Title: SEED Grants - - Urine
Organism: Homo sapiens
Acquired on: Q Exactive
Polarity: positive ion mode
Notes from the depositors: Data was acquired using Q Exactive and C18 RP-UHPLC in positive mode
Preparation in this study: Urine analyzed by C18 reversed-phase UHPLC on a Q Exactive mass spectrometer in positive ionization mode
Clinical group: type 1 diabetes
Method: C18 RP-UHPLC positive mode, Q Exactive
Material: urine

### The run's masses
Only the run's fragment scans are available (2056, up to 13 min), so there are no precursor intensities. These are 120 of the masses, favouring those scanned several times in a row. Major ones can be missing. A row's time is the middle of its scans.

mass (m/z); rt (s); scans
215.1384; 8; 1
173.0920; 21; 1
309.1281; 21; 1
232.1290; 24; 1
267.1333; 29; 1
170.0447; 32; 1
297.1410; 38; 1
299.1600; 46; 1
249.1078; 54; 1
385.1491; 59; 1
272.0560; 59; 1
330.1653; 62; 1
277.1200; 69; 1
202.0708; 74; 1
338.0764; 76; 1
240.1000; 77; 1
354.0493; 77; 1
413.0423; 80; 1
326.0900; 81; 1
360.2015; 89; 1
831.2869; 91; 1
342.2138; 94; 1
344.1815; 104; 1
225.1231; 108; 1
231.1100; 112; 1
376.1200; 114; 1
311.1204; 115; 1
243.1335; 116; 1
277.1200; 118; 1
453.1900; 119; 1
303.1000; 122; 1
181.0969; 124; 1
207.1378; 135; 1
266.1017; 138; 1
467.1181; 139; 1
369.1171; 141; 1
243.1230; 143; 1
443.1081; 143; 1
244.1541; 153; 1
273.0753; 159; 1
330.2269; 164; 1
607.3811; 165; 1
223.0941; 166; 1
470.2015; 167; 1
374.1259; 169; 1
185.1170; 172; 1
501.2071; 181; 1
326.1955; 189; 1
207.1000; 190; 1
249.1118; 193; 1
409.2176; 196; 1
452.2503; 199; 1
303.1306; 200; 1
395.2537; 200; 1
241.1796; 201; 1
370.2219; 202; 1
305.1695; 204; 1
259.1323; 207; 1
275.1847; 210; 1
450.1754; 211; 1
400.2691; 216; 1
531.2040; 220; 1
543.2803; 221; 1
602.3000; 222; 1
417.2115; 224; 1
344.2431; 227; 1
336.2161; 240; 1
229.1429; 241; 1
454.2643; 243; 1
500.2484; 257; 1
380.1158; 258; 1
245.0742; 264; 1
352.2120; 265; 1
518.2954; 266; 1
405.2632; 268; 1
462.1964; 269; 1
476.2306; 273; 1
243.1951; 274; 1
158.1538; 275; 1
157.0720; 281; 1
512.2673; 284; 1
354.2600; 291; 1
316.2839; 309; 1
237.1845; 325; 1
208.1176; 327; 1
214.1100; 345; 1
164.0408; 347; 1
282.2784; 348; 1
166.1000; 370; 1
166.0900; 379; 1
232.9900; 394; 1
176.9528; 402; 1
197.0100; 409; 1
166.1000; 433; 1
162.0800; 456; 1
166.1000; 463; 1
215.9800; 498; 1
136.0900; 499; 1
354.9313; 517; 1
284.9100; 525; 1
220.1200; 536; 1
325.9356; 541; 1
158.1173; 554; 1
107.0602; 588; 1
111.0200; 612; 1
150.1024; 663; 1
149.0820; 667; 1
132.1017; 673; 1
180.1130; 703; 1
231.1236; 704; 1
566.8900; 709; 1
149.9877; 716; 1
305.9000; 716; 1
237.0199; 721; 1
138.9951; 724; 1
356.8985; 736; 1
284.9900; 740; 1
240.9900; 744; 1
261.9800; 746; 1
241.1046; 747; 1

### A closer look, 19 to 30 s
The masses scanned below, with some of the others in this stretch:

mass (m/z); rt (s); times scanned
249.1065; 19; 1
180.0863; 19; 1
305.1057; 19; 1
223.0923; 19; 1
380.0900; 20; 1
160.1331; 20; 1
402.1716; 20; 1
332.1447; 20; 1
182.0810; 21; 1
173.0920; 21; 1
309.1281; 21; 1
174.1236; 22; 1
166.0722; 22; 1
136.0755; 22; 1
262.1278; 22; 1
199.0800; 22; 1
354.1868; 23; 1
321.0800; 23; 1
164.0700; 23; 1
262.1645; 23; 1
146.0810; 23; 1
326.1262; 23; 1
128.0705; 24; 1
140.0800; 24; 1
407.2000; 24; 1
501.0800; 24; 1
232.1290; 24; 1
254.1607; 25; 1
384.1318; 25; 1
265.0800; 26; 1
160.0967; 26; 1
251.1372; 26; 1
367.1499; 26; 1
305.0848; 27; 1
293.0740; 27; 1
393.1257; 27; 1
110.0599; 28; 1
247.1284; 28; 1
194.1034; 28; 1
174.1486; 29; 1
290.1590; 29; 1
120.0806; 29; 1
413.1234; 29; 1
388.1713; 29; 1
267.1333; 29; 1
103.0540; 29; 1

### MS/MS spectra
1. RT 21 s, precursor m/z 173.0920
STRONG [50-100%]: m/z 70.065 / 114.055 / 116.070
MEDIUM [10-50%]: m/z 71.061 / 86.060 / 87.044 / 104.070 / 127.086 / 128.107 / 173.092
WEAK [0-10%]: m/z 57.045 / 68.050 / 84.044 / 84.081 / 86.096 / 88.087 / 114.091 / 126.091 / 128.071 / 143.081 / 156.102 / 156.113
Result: Composition C7H13N2O3+; not identified further. Class: Carboxylic acids and derivatives. Possibly formed in the source.
Peaks: 57.045: C2H5N2+; 70.065: C4H8N+; 71.061: C3H7N2+; 84.044: C4H6NO+ loss of C3H7NO2; 84.081: C5H10N+ loss of C2H3NO3; 86.060: C4H8NO+ loss of C3H5NO2; 86.096: C5H12N+ loss of C2HNO3; 87.044: C4H7O2+ loss of C3H6N2O; 104.070: C4H10NO2+ loss of C3H3NO; 114.055: C5H8NO2+ loss of C2H5NO; 114.091: C6H12NO+ loss of CHNO2; 116.070: C5H10NO2+ loss of C2H3NO; 127.086: C6H11N2O+ loss of CH2O2; 128.071: C6H10NO2+ loss of CH3NO; 173.092: C7H13N2O3+ precursor

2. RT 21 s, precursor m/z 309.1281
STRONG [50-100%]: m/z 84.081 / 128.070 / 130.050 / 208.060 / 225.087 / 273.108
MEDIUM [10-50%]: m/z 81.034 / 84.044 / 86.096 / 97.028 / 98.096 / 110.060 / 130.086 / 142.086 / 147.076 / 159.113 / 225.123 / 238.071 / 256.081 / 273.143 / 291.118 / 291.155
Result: Ion C11H21N2O8+, likely [M+H]+ of C11H20N2O8; structure open.
Chance of each structure for C11H20N2O8 [M+H]+: 45% NC(=O)CCC(NCC(=O)C(O)C(O)C(O)CO)C(=O)O; 3% NC(=O)CCC(NC(C=O)C(O)C(O)C(O)CO)C(=O)O (in silico); 52% none of these
Peaks: 81.034: C5H5O+; 84.044: C4H6NO+; 84.081: C5H10N+; 86.096: C5H12N+; 97.028: C5H5O2+; 98.096: C6H12N+; 110.060: C6H8NO+; 128.070: C6H10NO2+; 130.050: C5H8NO3+; 130.086: C6H12NO2+; 142.086: C7H12NO2+; 147.076: C5H11N2O3+; 159.113: C7H15N2O2+; 208.060: C10H10NO4+; 225.087: C10H13N2O4+; 238.071: C11H12NO5+; 256.081: C11H14NO6+ loss of 2 H2O + NH3; 273.108: C11H17N2O6+ loss of 2 H2O; 291.118: C11H19N2O7+ loss of H2O

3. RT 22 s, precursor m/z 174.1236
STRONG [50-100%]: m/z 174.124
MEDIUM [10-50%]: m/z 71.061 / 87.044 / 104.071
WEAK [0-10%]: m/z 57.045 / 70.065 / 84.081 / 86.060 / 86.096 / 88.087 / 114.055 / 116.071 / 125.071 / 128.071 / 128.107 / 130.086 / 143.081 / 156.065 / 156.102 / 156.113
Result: Ion C7H16N3O2+, likely [M+H]+ of C7H15N3O2; structure open.
Chance of each structure for C7H15N3O2 [M+H]+: 22% CN=C(NC)NCCCC(=O)O (in silico); 78% none of these
Peaks: 57.045: C2H5N2+; 70.065: C4H8N+; 71.061: C3H7N2+; 84.081: C5H10N+ loss of C2H6N2O2; 86.060: C4H8NO+ loss of C3H8N2O; 86.096: C5H12N+ loss of C2H4N2O2; 87.044: C4H7O2+ loss of C3H9N3; 88.087: C3H10N3+ loss of C4H6O2; 104.071: C4H10NO2+ loss of C3H6N2; 114.055: C5H8NO2+ loss of C2H8N2; 116.071: C5H10NO2+ loss of C2H6N2; 125.071: C6H9N2O+; 128.071: C6H10NO2+ loss of CH6N2; 130.086: C6H12NO2+ loss of CH4N2; 143.081: C6H11N2O2+ loss of CH5N; 156.113: C7H14N3O+ loss of H2O; 174.124: C7H16N3O2+ precursor

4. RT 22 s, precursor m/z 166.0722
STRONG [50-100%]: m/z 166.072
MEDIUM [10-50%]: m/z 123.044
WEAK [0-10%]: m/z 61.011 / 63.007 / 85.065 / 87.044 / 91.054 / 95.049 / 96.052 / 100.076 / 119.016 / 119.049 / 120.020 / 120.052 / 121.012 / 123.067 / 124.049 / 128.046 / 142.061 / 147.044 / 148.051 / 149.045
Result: Tentative composition C6H8N5O+.

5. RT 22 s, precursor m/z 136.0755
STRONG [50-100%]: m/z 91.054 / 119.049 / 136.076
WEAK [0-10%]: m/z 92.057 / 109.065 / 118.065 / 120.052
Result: Composition C8H10NO+; not identified further. Possibly formed in the source.
Peaks: 91.054: C7H7+ loss of CH3NO; 118.065: C8H8N+ loss of H2O; 119.049: C8H7O+ loss of NH3; 136.076: C8H10NO+ precursor

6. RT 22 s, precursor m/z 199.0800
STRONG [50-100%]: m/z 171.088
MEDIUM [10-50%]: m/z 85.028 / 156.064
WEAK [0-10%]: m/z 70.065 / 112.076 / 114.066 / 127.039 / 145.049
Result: Ion C7H11N4O3+, likely [M+H]+ of C7H10N4O3; structure open.
Chance of each structure for C7H10N4O3 [M+H]+: 11% 6-Amino-5-formamido-1,3-dimethyluracil, Cn1c(N)c(NC=O)c(=O)n(C)c1=O; 89% none of these
Peaks: 70.065: C4H8N+; 85.028: C4H5O2+; 112.076: C6H10NO+ loss of CHN3O2; 114.066: C4H8N3O+ loss of C3H3NO2; 156.064: C5H8N4O2+•; 171.088: C6H11N4O2+ loss of CO

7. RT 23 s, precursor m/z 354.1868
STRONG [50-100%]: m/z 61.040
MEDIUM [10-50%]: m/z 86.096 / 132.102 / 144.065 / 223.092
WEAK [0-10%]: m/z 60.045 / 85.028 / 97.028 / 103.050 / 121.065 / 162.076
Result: Ranked ion formulas (unconfirmed): C13H28N3O8+, score 0.51. Top candidate: [M+H]+ of C13H27N3O8. Under C13H28N3O8+: assigned product ions: 223.092 C7H15N2O6+, 144.065 C6H10NO3+, 132.102 C6H14NO2+, 97.028 C5H5O2+, 86.096 C5H12N+, 85.028 C4H5O2+, 60.045 C2H6NO+. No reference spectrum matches.

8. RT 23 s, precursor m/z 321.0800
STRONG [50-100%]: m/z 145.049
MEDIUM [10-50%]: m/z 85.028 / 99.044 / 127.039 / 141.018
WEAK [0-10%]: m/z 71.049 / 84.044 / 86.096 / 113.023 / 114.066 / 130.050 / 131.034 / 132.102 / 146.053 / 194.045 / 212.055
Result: Tentative composition C12H17O10+.
Peaks: 85.028: C4H5O2+; 99.044: C5H7O2+; 113.023: C5H5O3+; 127.039: C6H7O3+; 131.034: C5H7O4+; 141.018: C6H5O4+; 145.049: C6H9O4+

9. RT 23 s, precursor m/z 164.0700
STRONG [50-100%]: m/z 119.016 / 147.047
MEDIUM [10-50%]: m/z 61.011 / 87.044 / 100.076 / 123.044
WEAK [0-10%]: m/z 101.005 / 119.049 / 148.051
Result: Tentative composition C9H10NO2+. A better scan would help confirm this.

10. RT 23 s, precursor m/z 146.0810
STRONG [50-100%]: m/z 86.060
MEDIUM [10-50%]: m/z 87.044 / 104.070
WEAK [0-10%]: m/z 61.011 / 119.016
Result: Level 2: 4-acetamidobutanoate | C6H11NO3 | [M+H]+ | C(CNC(C)=O)CC(=O)O.
Peaks: 86.060: C4H8NO+ from *CCNC(C)=O; 87.044: C4H7O2+ from *CCCC(=O)O; 104.070: C4H10NO2+ loss of C2H2O

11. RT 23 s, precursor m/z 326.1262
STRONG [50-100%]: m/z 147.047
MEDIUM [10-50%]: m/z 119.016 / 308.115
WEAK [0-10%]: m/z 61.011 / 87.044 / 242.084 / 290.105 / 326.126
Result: Ion C12H24NO7S+, likely [M+H]+ of C12H23NO7S; structure open.
Peaks: 61.011: C2H5S+; 87.044: C4H7O2+; 119.016: C4H7O2S+; 147.047: C6H11O2S+; 242.084: C11H16NO3S+; 290.105: C12H20NO5S+ loss of 2 H2O; 308.115: C12H22NO6S+ loss of H2O; 326.126: C12H24NO7S+ precursor

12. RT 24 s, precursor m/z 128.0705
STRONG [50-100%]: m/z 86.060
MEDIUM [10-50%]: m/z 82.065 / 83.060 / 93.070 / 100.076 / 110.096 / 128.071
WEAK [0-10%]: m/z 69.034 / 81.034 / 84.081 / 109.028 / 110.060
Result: Composition C6H10NO2+; not identified further. Possibly formed in the source.
Peaks: 69.034: C4H5O+ loss of C2H5NO; 81.034: C5H5O+ loss of CH5NO; 82.065: C5H8N+ loss of CH2O2; 84.081: C5H10N+ loss of CO2; 86.060: C4H8NO+ loss of C2H2O; 100.076: C5H10NO+ loss of CO; 110.060: C6H8NO+ loss of H2O; 128.071: C6H10NO2+ precursor

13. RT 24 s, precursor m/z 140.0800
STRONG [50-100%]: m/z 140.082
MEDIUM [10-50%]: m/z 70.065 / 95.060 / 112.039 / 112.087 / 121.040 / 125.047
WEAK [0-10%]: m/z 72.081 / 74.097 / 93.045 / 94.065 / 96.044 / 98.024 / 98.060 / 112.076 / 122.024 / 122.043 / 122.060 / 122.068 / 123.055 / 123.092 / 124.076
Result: Small ions: 123.055 C6H7N2O+, 112.087 C5H10N3+, 98.060 C5H8NO+, 96.044 C5H6NO+, 95.060 C5H7N2+, 93.045 C5H5N2+, 72.081 C4H10N+, 70.065 C4H8N+. Possible markers: 70.065 (proline immonium). No formula scored well. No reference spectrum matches.

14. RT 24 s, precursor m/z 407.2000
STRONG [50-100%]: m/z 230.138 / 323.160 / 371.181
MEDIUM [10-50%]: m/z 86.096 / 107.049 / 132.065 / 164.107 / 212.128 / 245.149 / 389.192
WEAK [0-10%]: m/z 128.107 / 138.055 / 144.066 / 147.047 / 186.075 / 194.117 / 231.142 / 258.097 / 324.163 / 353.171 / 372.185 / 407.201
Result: Ion C17H31N2O9+, likely [M+H]+ of C17H30N2O9; structure open.
Peaks: 86.096: C5H12N+; 107.049: C7H7O+; 128.107: C7H14NO+; 132.065: C5H10NO3+; 138.055: C7H8NO2+; 144.066: C6H10NO3+; 164.107: C10H14NO+; 186.075: C8H12NO4+; 194.117: C11H16NO2+; 212.128: C11H18NO3+; 230.138: C11H20NO4+; 245.149: C11H21N2O4+; 258.097: C11H16NO6+; 323.160: C16H23N2O5+; 353.171: C17H25N2O6+ loss of 3 H2O; 371.181: C17H27N2O7+ loss of 2 H2O; 389.192: C17H29N2O8+ loss of H2O; 407.201: C17H31N2O9+ precursor

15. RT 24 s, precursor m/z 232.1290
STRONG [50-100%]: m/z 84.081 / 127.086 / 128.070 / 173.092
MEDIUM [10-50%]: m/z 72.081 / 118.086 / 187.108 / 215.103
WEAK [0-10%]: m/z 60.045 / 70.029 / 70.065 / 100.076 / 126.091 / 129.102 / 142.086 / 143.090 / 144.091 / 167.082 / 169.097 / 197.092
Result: Tentatively N-acetylhomocitrulline, CC(=O)NC(CCCCNC(N)=O)C(=O)O (C9H17N3O4, [M+H]+). Class: Carboxylic acids and derivatives.
Chance of each structure for C9H17N3O4 [M+H]+: 58% N-acetylhomocitrulline, CC(=O)NC(CCCCNC(N)=O)C(=O)O; 4% 6-acetamido-2-(carbamoylamino)hexanoic acid, CC(=O)NCCCCC(NC(N)=O)C(=O)O; 38% none of these
Peaks: 60.045: C2H6NO+; 70.065: C4H8N+; 72.081: C4H10N+; 84.081: C5H10N+; 100.076: C5H10NO+; 118.086: C5H12NO2+; 127.086: C6H11N2O+; 128.070: C6H10NO2+; 129.102: C6H13N2O+; 173.092: C7H13N2O3+ loss of C2H5NO; 187.108: C8H15N2O3+ loss of CH3NO; 197.092: C9H13N2O3+ loss of H2O + NH3; 215.103: C9H15N2O4+ loss of NH3

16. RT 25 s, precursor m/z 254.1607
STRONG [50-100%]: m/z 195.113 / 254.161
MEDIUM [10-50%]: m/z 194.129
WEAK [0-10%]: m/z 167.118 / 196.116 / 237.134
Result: Composition C11H20N5O2+; not identified further.
Peaks: 167.118: C9H15N2O+ loss of C2H5N3O; 194.129: C10H16N3O+ loss of CH4N2O; 195.113: C10H15N2O2+ loss of CH5N3; 237.134: C11H17N4O2+ loss of NH3; 254.161: C11H20N5O2+ precursor

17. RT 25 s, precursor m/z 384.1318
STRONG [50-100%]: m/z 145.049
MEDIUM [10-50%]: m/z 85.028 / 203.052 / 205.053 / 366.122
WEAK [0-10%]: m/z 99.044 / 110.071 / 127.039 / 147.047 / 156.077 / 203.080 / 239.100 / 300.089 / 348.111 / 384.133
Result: Precursor loses H2O to 366.122. Small ions: 156.077 C6H10N3O2+, 127.039 C6H7O3+, 85.028 C4H5O2+. No formula scored well. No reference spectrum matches.

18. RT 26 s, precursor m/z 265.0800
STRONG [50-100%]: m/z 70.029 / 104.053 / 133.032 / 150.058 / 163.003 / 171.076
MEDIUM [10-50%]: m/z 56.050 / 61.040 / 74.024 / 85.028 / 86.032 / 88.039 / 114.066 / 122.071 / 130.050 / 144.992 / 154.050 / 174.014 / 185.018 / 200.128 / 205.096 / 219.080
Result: Small ions: 171.076 C7H11N2O3+, 154.050 C7H8NO3+, 130.050 C5H8NO3+, 122.071 C6H8N3+, 114.066 C4H8N3O+, 88.039 C3H6NO2+, 85.028 C4H5O2+, 74.024 C2H4NO2+, 70.029 C3H4NO+, 56.050 C3H6N+. No formula scored well. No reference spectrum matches.

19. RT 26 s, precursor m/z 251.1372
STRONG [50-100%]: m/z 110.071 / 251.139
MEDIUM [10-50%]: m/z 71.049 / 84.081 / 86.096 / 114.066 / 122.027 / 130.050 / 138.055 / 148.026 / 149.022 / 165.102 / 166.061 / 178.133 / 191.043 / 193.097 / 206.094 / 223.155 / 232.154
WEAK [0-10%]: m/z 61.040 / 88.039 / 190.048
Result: Small ions: 165.102 C9H13N2O+, 138.055 C7H8NO2+, 130.050 C5H8NO3+, 114.066 C4H8N3O+, 88.039 C3H6NO2+, 86.096 C5H12N+, 84.081 C5H10N+, 71.049 C4H7O+. Possible markers: 86.096 (leucine or isoleucine immonium), 84.081 (lysine or pipecolate immonium). No formula scored well. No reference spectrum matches.

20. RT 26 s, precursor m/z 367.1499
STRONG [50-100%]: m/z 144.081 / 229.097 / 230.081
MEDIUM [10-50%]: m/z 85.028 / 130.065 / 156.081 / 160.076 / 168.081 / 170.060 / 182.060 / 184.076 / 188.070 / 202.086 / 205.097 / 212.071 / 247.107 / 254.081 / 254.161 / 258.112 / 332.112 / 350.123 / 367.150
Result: C17H22N2O7, [M+H]+: 1-beta-D-Glucopyranosyl-L-tryptophan or an isomer (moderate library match). NC(Cc1cn(C2OC(CO)C(O)C(O)C2O)c2ccccc12)C(=O)O.
Peaks: 85.028: C4H5O2+; 130.065: C9H8N+; 144.081: C10H10N+; 156.081: C11H10N+; 160.076: C10H10NO+; 168.081: C12H10N+; 170.060: C11H8NO+; 182.060: C12H8NO+; 184.076: C12H10NO+; 188.070: C11H10NO2+; 202.086: C12H12NO2+; 229.097: C13H13N2O2+; 230.081: C13H12NO3+; 258.112: C15H16NO3+; 332.112: C17H18NO6+ loss of H2O + NH3; 367.150: C17H23N2O7+ precursor

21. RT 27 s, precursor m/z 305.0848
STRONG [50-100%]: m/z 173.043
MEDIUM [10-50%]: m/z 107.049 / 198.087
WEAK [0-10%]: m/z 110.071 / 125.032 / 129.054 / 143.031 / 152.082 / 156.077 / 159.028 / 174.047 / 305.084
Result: Precursor loses C5H8O4 to 173.043. Small ions: 152.082 C7H10N3O+, 129.054 C6H9O3+, 110.071 C5H8N3+, 107.049 C7H7O+. No formula scored well. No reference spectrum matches.

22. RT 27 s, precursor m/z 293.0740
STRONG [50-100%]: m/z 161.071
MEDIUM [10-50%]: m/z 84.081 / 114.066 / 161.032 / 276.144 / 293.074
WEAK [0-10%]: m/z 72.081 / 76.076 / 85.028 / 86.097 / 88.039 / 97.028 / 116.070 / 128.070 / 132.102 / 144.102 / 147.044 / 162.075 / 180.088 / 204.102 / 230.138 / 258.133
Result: Tentative composition C11H14N2NaO6+.
Peaks: 72.081: C4H10N+; 76.076: C3H10NO+; 84.081: C5H10N+; 85.028: C4H5O2+; 86.097: C5H12N+; 128.070: C6H10NO2+; 161.032: C6H6N2NaO2+; 161.071: C9H9N2O+; 293.074: C11H14N2NaO6+ precursor

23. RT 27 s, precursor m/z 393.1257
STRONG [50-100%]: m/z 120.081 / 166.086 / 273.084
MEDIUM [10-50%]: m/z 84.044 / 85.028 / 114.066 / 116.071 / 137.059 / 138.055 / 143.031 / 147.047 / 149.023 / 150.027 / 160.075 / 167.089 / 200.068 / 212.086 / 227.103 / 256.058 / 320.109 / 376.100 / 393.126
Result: Ion C16H22N2NaO8+, likely [M+Na]+ of C16H22N2O8; structure open. This ion alone may not settle the call.
Peaks: 84.044: C4H6NO+; 85.028: C4H5O2+; 116.071: C5H10NO2+; 120.081: C8H10N+; 137.059: C8H9O2+; 138.055: C7H8NO2+; 143.031: C4H8NaO4+; 149.023: C8H5O3+; 160.075: C10H10NO+; 166.086: C9H12NO2+; 200.068: C10H11NNaO2+; 227.103: C10H15N2O4+; 256.058: C12H11NNaO4+; 273.084: C12H14N2NaO4+; 320.109: C14H19NNaO6+ loss of C2H3NO2; 376.100: C16H19NNaO8+ loss of NH3; 393.126: C16H22N2NaO8+ precursor

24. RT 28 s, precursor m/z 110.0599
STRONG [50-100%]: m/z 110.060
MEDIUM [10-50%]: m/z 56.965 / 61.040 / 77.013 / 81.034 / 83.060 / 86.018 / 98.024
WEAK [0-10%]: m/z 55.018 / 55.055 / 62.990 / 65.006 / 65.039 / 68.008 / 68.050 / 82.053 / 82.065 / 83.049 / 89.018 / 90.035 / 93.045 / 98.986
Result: Tentative composition C6H8NO+.

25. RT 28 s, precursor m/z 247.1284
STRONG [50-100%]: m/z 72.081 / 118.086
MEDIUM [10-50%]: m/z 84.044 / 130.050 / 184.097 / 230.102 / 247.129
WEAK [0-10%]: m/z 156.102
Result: Likely gamma-glutamylvaline, CC(C)C(NC(=O)CCC(N)C(=O)O)C(=O)O (C10H18N2O5, [M+H]+).
Chance of each structure for C10H18N2O5 [M+H]+: 71% gamma-glutamylvaline, CC(C)C(NC(=O)CCC(N)C(=O)O)C(=O)O; 4% 2-amino-5-[[(1S)-1-carboxybutyl]amino]-5-oxopentanoic acid, CCCC(NC(=O)CCC(N)C(=O)O)C(=O)O; 25% none of these
Peaks: 72.081: C4H10N+ valine immonium; 84.044: C4H6NO+; 118.086: C5H12NO2+ from *NC(C(=O)O)C(C)C; 130.050: C5H8NO3+ from *C(=O)CCC(N)C(=O)O; 156.102: C8H14NO2+ loss of C2H5NO3; 184.097: C9H14NO3+ loss of CH5NO2; 230.102: C10H16NO5+ loss of NH3; 247.129: C10H19N2O5+ precursor

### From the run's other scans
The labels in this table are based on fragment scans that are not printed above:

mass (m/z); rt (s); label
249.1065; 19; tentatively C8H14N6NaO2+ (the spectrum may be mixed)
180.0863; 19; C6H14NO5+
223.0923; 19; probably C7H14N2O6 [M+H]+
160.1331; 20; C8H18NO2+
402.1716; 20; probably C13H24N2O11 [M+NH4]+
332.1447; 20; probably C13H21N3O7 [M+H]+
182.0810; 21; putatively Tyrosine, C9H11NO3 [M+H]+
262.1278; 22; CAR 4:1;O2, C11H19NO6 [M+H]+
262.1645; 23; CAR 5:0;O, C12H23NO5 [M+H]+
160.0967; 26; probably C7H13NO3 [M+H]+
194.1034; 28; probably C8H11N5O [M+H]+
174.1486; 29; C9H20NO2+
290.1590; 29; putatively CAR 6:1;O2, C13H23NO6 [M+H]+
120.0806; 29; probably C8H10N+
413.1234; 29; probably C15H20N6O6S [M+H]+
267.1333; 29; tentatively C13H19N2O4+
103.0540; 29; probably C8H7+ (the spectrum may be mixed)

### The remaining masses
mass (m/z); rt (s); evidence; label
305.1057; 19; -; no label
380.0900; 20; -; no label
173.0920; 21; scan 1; C7H13N2O3+
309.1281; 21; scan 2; probably C11H20N2O8 [M+H]+
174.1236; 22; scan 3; probably C7H15N3O2 [M+H]+
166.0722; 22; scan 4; tentatively C6H8N5O+
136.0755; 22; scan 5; C8H10NO+
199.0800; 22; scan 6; probably C7H10N4O3 [M+H]+
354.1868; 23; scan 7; no label
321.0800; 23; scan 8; tentatively C12H17O10+
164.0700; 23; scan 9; tentatively C9H10NO2+
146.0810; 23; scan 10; putatively 4-acetamidobutanoate, C6H11NO3 [M+H]+
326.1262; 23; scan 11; probably C12H23NO7S [M+H]+
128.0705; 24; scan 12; C6H10NO2+
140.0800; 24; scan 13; no label
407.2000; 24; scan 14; probably C17H30N2O9 [M+H]+
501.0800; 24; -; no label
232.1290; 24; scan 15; tentatively N-acetylhomocitrulline, C9H17N3O4 [M+H]+
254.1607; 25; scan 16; C11H20N5O2+
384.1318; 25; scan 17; no label
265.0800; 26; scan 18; no label
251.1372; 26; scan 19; no label
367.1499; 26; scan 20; tentatively 1-beta-D-Glucopyranosyl-L-tryptophan or an isomer, C17H22N2O7 [M+H]+
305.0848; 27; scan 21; no label
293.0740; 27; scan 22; tentatively C11H14N2NaO6+
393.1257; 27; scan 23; probably C16H22N2O8 [M+Na]+
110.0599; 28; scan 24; tentatively C6H8NO+
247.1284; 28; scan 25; likely gamma-glutamylvaline, C10H18N2O5 [M+H]+
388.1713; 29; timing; probably [M+NH4]+ of the molecule that gives 393.1257 (C16H22N2O8)

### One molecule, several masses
- At 27 s, 2 masses probably come from one molecule, C16H22N2O8: 393.1257 [M+Na]+ and 388.1713 [M+NH4]+.